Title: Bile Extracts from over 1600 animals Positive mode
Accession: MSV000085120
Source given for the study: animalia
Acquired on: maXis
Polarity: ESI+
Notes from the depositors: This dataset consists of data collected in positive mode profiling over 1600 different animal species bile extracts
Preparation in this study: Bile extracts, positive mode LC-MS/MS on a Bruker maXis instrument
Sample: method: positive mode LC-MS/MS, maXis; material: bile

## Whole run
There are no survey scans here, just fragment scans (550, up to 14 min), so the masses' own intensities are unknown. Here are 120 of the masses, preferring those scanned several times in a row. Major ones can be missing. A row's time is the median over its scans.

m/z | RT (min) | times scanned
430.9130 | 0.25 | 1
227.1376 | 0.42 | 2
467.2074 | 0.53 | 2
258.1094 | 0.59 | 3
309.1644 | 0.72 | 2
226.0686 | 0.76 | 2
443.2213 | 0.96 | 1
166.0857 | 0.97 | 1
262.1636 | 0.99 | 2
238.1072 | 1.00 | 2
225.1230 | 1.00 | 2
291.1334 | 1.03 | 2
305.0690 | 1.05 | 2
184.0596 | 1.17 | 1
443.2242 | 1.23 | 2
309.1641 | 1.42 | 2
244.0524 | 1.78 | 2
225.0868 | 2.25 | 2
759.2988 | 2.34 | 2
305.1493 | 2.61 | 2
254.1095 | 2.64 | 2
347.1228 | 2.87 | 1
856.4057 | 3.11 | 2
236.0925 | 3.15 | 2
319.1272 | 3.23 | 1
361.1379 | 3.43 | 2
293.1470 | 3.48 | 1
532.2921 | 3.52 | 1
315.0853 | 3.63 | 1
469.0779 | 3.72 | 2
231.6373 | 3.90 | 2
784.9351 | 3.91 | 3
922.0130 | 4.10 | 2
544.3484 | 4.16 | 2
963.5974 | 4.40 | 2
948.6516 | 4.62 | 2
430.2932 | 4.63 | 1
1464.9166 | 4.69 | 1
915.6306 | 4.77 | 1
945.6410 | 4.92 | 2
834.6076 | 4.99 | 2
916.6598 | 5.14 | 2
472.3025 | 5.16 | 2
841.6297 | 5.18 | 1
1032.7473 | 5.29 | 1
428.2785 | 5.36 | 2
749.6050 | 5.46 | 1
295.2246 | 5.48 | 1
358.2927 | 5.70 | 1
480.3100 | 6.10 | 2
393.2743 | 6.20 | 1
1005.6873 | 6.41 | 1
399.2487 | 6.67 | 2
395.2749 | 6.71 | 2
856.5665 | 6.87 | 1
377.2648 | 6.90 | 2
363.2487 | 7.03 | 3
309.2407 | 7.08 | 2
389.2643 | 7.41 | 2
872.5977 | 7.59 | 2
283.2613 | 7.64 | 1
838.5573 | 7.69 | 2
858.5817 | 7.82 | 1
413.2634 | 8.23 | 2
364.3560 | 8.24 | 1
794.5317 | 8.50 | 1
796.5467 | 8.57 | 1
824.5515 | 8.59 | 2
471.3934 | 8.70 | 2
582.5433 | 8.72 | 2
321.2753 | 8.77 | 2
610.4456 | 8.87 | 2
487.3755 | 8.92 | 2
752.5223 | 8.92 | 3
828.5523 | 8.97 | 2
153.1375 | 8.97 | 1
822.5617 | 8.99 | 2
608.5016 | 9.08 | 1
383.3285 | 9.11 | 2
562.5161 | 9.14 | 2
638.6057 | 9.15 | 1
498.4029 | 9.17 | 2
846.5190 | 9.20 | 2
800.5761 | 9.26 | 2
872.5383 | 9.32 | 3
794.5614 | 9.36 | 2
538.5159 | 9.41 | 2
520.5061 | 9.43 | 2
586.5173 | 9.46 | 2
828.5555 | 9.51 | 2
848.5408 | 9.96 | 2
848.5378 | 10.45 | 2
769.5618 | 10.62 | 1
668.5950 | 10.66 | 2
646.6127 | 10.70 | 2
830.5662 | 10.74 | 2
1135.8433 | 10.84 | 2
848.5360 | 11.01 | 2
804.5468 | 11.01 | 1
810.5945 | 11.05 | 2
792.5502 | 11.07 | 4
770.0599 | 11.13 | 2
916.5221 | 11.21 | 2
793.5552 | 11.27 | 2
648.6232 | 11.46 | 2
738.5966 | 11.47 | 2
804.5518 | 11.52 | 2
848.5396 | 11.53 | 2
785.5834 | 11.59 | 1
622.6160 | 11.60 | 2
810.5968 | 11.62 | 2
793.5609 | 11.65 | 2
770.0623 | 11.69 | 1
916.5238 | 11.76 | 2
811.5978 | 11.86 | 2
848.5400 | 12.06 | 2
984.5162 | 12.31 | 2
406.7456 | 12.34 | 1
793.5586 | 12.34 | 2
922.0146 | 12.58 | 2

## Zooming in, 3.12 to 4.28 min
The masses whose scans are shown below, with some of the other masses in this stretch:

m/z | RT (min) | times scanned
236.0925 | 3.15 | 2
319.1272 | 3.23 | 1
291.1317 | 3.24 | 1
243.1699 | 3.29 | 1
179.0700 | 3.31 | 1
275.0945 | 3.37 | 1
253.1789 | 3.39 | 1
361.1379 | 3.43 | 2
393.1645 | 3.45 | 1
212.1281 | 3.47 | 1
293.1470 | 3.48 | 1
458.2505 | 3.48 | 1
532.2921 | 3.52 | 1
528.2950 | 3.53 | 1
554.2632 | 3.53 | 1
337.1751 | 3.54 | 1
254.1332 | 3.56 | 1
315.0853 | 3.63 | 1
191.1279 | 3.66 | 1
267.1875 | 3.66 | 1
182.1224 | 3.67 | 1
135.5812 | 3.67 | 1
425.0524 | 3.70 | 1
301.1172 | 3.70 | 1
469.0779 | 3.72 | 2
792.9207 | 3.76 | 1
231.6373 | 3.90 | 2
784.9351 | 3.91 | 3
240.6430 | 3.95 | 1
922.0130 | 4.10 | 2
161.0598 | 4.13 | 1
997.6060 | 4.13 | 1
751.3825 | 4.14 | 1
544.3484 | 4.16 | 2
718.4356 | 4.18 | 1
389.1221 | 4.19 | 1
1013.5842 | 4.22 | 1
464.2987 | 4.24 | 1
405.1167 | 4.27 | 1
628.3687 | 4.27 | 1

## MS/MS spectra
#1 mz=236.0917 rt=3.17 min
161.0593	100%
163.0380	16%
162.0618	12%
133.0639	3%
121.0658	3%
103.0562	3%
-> The ion is C12H14NO4+. Class: Carboxylic acids and derivatives.
Peak assignments:
- m/z 163.0380 C9H7O3+ loss of C3H7NO
- m/z 161.0593 C10H9O2+ loss of C2H5NO2

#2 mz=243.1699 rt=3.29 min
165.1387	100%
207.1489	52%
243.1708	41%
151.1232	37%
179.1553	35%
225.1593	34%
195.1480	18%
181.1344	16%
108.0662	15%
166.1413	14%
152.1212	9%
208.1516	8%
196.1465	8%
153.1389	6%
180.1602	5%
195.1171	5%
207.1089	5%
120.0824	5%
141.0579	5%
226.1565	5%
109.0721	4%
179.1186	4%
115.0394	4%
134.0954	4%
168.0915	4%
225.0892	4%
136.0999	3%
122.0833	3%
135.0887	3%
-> Likely formula C12H22N2O3 ([M+H]+, ion C12H23N2O3+).
Peak assignments:
- m/z 243.1708 C12H23N2O3+ (precursor)
- m/z 225.1593 C12H21N2O2+ loss of H2O
- m/z 207.1489 C12H19N2O+ loss of 2 H2O
- m/z 195.1480 C11H19N2O+ loss of CH4O2
- m/z 165.1387 C10H17N2+ loss of C2H6O3
- m/z 153.1389 C9H17N2+ loss of C3H6O3
- m/z 151.1232 C9H15N2+ loss of C3H8O3
- m/z 115.0394 C5H7O3+
- m/z 108.0662 C3H10NO3+

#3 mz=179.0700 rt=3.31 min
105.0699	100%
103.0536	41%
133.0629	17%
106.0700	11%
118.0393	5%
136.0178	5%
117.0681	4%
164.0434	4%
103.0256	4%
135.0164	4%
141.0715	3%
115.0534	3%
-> Neutral losses: C2H2O3 to 105.0699. Formula candidates: C10H11O3+ 0.92. Top candidate: [M+H]+ of C10H10O3. If C10H11O3+: peaks explained: 105.0699 C8H9+, 103.0536 C8H7+. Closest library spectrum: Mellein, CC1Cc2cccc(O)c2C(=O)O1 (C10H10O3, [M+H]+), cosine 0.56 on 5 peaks; too weak to name it.

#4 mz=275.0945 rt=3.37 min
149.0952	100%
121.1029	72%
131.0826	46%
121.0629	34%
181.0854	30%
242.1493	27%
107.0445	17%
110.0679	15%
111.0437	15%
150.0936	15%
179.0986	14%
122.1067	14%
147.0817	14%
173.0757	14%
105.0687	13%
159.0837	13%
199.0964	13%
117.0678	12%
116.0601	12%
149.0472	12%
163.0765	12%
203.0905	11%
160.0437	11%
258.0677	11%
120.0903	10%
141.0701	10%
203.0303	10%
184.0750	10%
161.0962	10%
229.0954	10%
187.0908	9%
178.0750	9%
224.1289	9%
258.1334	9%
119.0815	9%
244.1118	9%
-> Neutral losses: NH3 to 258.0677. Fragments with one fitting formula: 141.0701 C11H9+. No confident formula. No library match.

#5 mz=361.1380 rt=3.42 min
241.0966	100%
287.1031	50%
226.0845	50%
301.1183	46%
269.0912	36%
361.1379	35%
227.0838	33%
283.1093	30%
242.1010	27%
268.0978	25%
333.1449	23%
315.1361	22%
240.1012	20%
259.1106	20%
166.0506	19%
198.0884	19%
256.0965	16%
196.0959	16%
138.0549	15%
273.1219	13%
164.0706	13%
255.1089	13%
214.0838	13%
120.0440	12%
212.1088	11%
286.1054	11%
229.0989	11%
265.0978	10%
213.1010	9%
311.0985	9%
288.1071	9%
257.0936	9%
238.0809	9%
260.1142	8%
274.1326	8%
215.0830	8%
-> Likely formula C18H20N2O6 ([M+H]+, ion C18H21N2O6+).
Peak assignments:
- m/z 361.1379 C18H21N2O6+ (precursor)
- m/z 333.1449 C17H21N2O5+ loss of CO
- m/z 301.1183 C16H17N2O4+ loss of C2H4O2
- m/z 287.1031 C15H15N2O4+ loss of C3H6O2
- m/z 286.1054 C16H16NO4+ loss of C2H5NO2
- m/z 273.1219 C15H17N2O3+ loss of C3H4O3
- m/z 269.0912 C15H13N2O3+ loss of C3H8O3
- m/z 265.0978 C16H13N2O2+
- m/z 256.0965 C15H14NO3+
- m/z 255.1089 C12H17NO5+•
- m/z 241.0966 C14H13N2O2+
- m/z 240.1012 C15H14NO2+
- m/z 226.0845 C14H12NO2+
- m/z 214.0838 C10H14O5+•
- m/z 213.1010 C13H13N2O+
- m/z 198.0884 C10H14O4+•
- m/z 196.0959 C10H14NO3+
- m/z 164.0706 C9H10NO2+
- m/z 138.0549 C7H8NO2+
- m/z 120.0440 C7H6NO+

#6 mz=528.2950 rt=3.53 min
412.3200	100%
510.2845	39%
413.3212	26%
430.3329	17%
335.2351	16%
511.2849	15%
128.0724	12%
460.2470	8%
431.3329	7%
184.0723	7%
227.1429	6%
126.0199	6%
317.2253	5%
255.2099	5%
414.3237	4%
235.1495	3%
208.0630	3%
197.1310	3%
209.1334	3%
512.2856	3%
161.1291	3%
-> Likely formula C27H45NO7S ([M+H]+, ion C27H46NO7S+).

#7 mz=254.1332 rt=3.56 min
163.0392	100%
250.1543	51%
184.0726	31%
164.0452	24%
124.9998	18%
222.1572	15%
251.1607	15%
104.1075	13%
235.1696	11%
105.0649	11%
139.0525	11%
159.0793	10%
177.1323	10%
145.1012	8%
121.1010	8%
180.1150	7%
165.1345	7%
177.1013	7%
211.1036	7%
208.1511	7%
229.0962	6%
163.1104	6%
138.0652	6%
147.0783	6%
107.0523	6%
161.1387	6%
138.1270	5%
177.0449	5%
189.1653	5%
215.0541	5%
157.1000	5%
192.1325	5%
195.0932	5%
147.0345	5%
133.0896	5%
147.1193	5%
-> Fragments with one fitting formula: 161.1387 C6H17N4O+, 145.1012 C11H13+, 138.1270 C9H16N+, 121.1010 C9H13+, 105.0649 C3H9N2O2+. No confident formula. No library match.

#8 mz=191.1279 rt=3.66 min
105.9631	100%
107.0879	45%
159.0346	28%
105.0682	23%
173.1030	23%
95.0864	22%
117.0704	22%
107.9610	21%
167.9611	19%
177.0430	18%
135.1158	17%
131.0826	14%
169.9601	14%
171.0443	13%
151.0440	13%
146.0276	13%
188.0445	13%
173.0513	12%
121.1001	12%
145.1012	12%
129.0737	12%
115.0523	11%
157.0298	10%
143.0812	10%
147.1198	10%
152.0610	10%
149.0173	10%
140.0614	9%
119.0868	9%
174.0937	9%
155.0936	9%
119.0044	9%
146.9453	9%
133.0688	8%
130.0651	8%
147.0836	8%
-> Fragments with one fitting formula: 135.1158 C10H15+, 130.0651 C9H8N+, 121.1001 C9H13+. No confident formula. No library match.

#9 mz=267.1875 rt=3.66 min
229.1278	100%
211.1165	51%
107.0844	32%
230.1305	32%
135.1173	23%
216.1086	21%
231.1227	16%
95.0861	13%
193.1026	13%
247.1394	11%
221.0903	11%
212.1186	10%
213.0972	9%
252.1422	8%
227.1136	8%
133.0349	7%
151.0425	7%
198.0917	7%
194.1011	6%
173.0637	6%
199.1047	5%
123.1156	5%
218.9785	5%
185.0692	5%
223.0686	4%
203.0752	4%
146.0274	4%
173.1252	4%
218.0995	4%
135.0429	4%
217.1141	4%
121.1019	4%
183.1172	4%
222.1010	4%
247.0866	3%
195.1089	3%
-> Fragments with one fitting formula: 135.1173 C10H15+, 107.0844 C8H11+, 95.0861 C7H11+. No confident formula. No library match.

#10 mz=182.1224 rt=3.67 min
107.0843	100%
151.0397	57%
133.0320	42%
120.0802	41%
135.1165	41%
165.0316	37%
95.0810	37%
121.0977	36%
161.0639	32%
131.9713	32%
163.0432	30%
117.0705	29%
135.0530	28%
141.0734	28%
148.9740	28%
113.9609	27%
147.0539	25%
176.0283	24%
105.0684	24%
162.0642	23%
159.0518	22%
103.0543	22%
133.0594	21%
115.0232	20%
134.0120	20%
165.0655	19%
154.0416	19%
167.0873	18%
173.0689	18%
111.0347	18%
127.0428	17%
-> No confident formula. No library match.

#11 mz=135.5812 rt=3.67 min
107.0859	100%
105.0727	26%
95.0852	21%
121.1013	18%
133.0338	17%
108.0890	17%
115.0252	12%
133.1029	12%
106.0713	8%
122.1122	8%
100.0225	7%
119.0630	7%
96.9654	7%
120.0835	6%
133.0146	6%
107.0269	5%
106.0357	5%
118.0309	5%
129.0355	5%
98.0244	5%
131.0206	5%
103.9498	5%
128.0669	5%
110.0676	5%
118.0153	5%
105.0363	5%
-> No confident formula. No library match.

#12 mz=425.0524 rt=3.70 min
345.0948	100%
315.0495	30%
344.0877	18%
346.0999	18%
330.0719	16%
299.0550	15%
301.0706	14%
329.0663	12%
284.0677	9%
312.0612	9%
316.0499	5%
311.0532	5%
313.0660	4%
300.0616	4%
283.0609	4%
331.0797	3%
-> Likely formula C18H16O10S ([M+H]+, ion C18H17O10S+). Class: Flavonoids.
Peak assignments:
- m/z 345.0948 C18H17O7+ loss of SO3
- m/z 344.0877 C18H16O7+•
- m/z 330.0719 C17H14O7+•
- m/z 315.0495 C16H11O7+
- m/z 311.0532 C17H11O6+
- m/z 301.0706 C16H13O6+
- m/z 299.0550 C16H11O6+

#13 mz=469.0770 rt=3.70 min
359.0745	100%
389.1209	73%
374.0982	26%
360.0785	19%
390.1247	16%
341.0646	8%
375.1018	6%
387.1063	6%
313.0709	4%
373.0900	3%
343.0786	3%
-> Likely formula C20H20O11S ([M+H]+, ion C20H21O11S+). Class: Flavonoids.
Peak assignments:
- m/z 389.1209 C20H21O8+ loss of SO3
- m/z 387.1063 C20H19O8+ loss of H2O3S
- m/z 374.0982 C19H18O8+•
- m/z 359.0745 C18H15O8+
- m/z 341.0646 C18H13O7+

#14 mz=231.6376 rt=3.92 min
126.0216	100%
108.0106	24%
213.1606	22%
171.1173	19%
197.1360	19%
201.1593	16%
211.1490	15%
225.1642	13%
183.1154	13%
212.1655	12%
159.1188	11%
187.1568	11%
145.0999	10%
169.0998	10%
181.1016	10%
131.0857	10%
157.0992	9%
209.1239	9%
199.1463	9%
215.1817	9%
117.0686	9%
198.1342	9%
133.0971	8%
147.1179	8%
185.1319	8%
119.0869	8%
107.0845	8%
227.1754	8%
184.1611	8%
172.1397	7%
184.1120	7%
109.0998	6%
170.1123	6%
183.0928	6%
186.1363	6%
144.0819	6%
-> No confident formula. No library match.

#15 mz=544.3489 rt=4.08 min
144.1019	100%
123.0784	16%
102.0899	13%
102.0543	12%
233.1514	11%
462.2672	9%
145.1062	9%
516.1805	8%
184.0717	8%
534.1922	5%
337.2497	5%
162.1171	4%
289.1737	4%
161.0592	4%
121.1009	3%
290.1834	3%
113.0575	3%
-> Fragments with one fitting formula: 144.1019 C7H14NO2+, 102.0543 C4H8NO2+. No confident formula. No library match.

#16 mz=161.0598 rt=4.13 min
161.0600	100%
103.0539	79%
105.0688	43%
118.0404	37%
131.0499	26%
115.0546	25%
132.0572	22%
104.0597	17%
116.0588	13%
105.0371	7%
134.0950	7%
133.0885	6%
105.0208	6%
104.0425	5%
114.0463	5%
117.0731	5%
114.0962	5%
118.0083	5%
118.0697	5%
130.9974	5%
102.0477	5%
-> Likely formula C10H8O2 ([M+H]+, ion C10H9O2+).
Peak assignments:
- m/z 161.0600 C10H9O2+ (precursor)
- m/z 132.0572 C9H8O+•
- m/z 118.0404 C8H6O+•
- m/z 115.0546 C9H7+ loss of CH2O2
- m/z 105.0688 C8H9+ loss of C2O2
- m/z 103.0539 C8H7+ loss of C2H2O2
Structure candidates for C10H8O2 [M+H]+, most likely first:
- 6-Methylcoumarin, Cc1ccc2oc(=O)ccc2c1 (0.23)
- 7-Methylcoumarin, Cc1ccc2ccc(=O)oc2c1 (0.17)
- [(2S,3S)-3-hepta-1,2-dien-4,6-diynyloxiran-2-yl]methanol, C#CC#CC=C=CC1OC1CO (0.03)
- other (0.57)

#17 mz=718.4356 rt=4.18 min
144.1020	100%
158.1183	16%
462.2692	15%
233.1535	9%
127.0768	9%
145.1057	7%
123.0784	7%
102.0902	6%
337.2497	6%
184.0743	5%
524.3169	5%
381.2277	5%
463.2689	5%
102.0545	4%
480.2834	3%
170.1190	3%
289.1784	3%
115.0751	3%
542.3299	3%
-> Best ion formula, uncertain: C36H64NO13+.
Peak assignments:
- m/z 462.2692 C22H40NO9+
- m/z 381.2277 C21H33O6+
- m/z 337.2497 C24H33O+
- m/z 233.1535 C15H21O2+
- m/z 144.1020 C7H14NO2+
- m/z 102.0902 C5H12NO+
- m/z 102.0545 C4H8NO2+

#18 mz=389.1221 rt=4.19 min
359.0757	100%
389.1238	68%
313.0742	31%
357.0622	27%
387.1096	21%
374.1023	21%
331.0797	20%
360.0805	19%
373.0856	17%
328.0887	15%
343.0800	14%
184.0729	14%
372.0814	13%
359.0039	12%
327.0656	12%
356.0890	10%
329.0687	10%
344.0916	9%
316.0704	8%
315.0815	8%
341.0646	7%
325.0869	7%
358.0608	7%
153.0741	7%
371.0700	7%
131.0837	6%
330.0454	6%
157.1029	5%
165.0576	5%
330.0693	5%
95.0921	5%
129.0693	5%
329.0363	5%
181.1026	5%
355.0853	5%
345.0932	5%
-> Likely formula C20H20O8 ([M+H]+, ion C20H21O8+).

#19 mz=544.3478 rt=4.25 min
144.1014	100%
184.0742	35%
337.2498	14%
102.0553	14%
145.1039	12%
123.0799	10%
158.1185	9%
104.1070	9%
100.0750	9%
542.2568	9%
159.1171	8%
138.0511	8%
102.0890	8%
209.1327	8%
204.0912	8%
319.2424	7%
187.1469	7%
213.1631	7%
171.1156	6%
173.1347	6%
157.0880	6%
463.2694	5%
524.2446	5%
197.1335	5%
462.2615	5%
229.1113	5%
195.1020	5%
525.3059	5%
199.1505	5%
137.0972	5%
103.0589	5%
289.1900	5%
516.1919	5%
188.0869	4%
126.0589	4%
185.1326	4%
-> Fragments with one fitting formula: 171.1156 C13H15+, 159.1171 C12H15+, 104.1070 C5H14NO+, 102.0553 C4H8NO2+. No confident formula. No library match.

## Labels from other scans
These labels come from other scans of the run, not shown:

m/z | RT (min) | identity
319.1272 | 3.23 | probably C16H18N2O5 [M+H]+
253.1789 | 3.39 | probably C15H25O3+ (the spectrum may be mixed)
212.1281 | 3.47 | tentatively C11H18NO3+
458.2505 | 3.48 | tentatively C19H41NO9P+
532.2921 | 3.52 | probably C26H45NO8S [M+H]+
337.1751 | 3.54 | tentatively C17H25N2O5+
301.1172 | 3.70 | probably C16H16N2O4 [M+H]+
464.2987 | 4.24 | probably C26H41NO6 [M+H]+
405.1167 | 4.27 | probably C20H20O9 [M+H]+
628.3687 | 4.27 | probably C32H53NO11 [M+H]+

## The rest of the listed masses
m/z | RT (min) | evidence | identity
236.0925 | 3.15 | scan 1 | C12H14NO4+
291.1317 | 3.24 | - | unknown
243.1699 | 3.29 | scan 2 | probably C12H22N2O3 [M+H]+
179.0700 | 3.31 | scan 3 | unknown
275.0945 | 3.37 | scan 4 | unknown
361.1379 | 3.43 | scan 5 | probably C18H20N2O6 [M+H]+
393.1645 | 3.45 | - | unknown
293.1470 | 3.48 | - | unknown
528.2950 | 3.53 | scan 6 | probably C27H45NO7S [M+H]+
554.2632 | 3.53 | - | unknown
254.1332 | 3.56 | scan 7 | unknown
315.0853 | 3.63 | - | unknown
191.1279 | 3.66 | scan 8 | unknown
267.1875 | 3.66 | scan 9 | unknown
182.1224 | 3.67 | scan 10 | unknown
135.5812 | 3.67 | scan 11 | unknown
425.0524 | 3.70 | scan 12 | probably C18H16O10S [M+H]+
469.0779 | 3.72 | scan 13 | probably C20H20O11S [M+H]+
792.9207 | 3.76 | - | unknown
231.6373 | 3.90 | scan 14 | unknown
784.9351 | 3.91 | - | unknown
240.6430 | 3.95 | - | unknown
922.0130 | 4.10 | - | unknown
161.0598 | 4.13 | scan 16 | probably C10H8O2 [M+H]+
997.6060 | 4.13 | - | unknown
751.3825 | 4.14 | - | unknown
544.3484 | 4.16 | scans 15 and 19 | unknown
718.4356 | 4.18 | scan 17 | tentatively C36H64NO13+
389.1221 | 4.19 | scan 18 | probably C20H20O8 [M+H]+
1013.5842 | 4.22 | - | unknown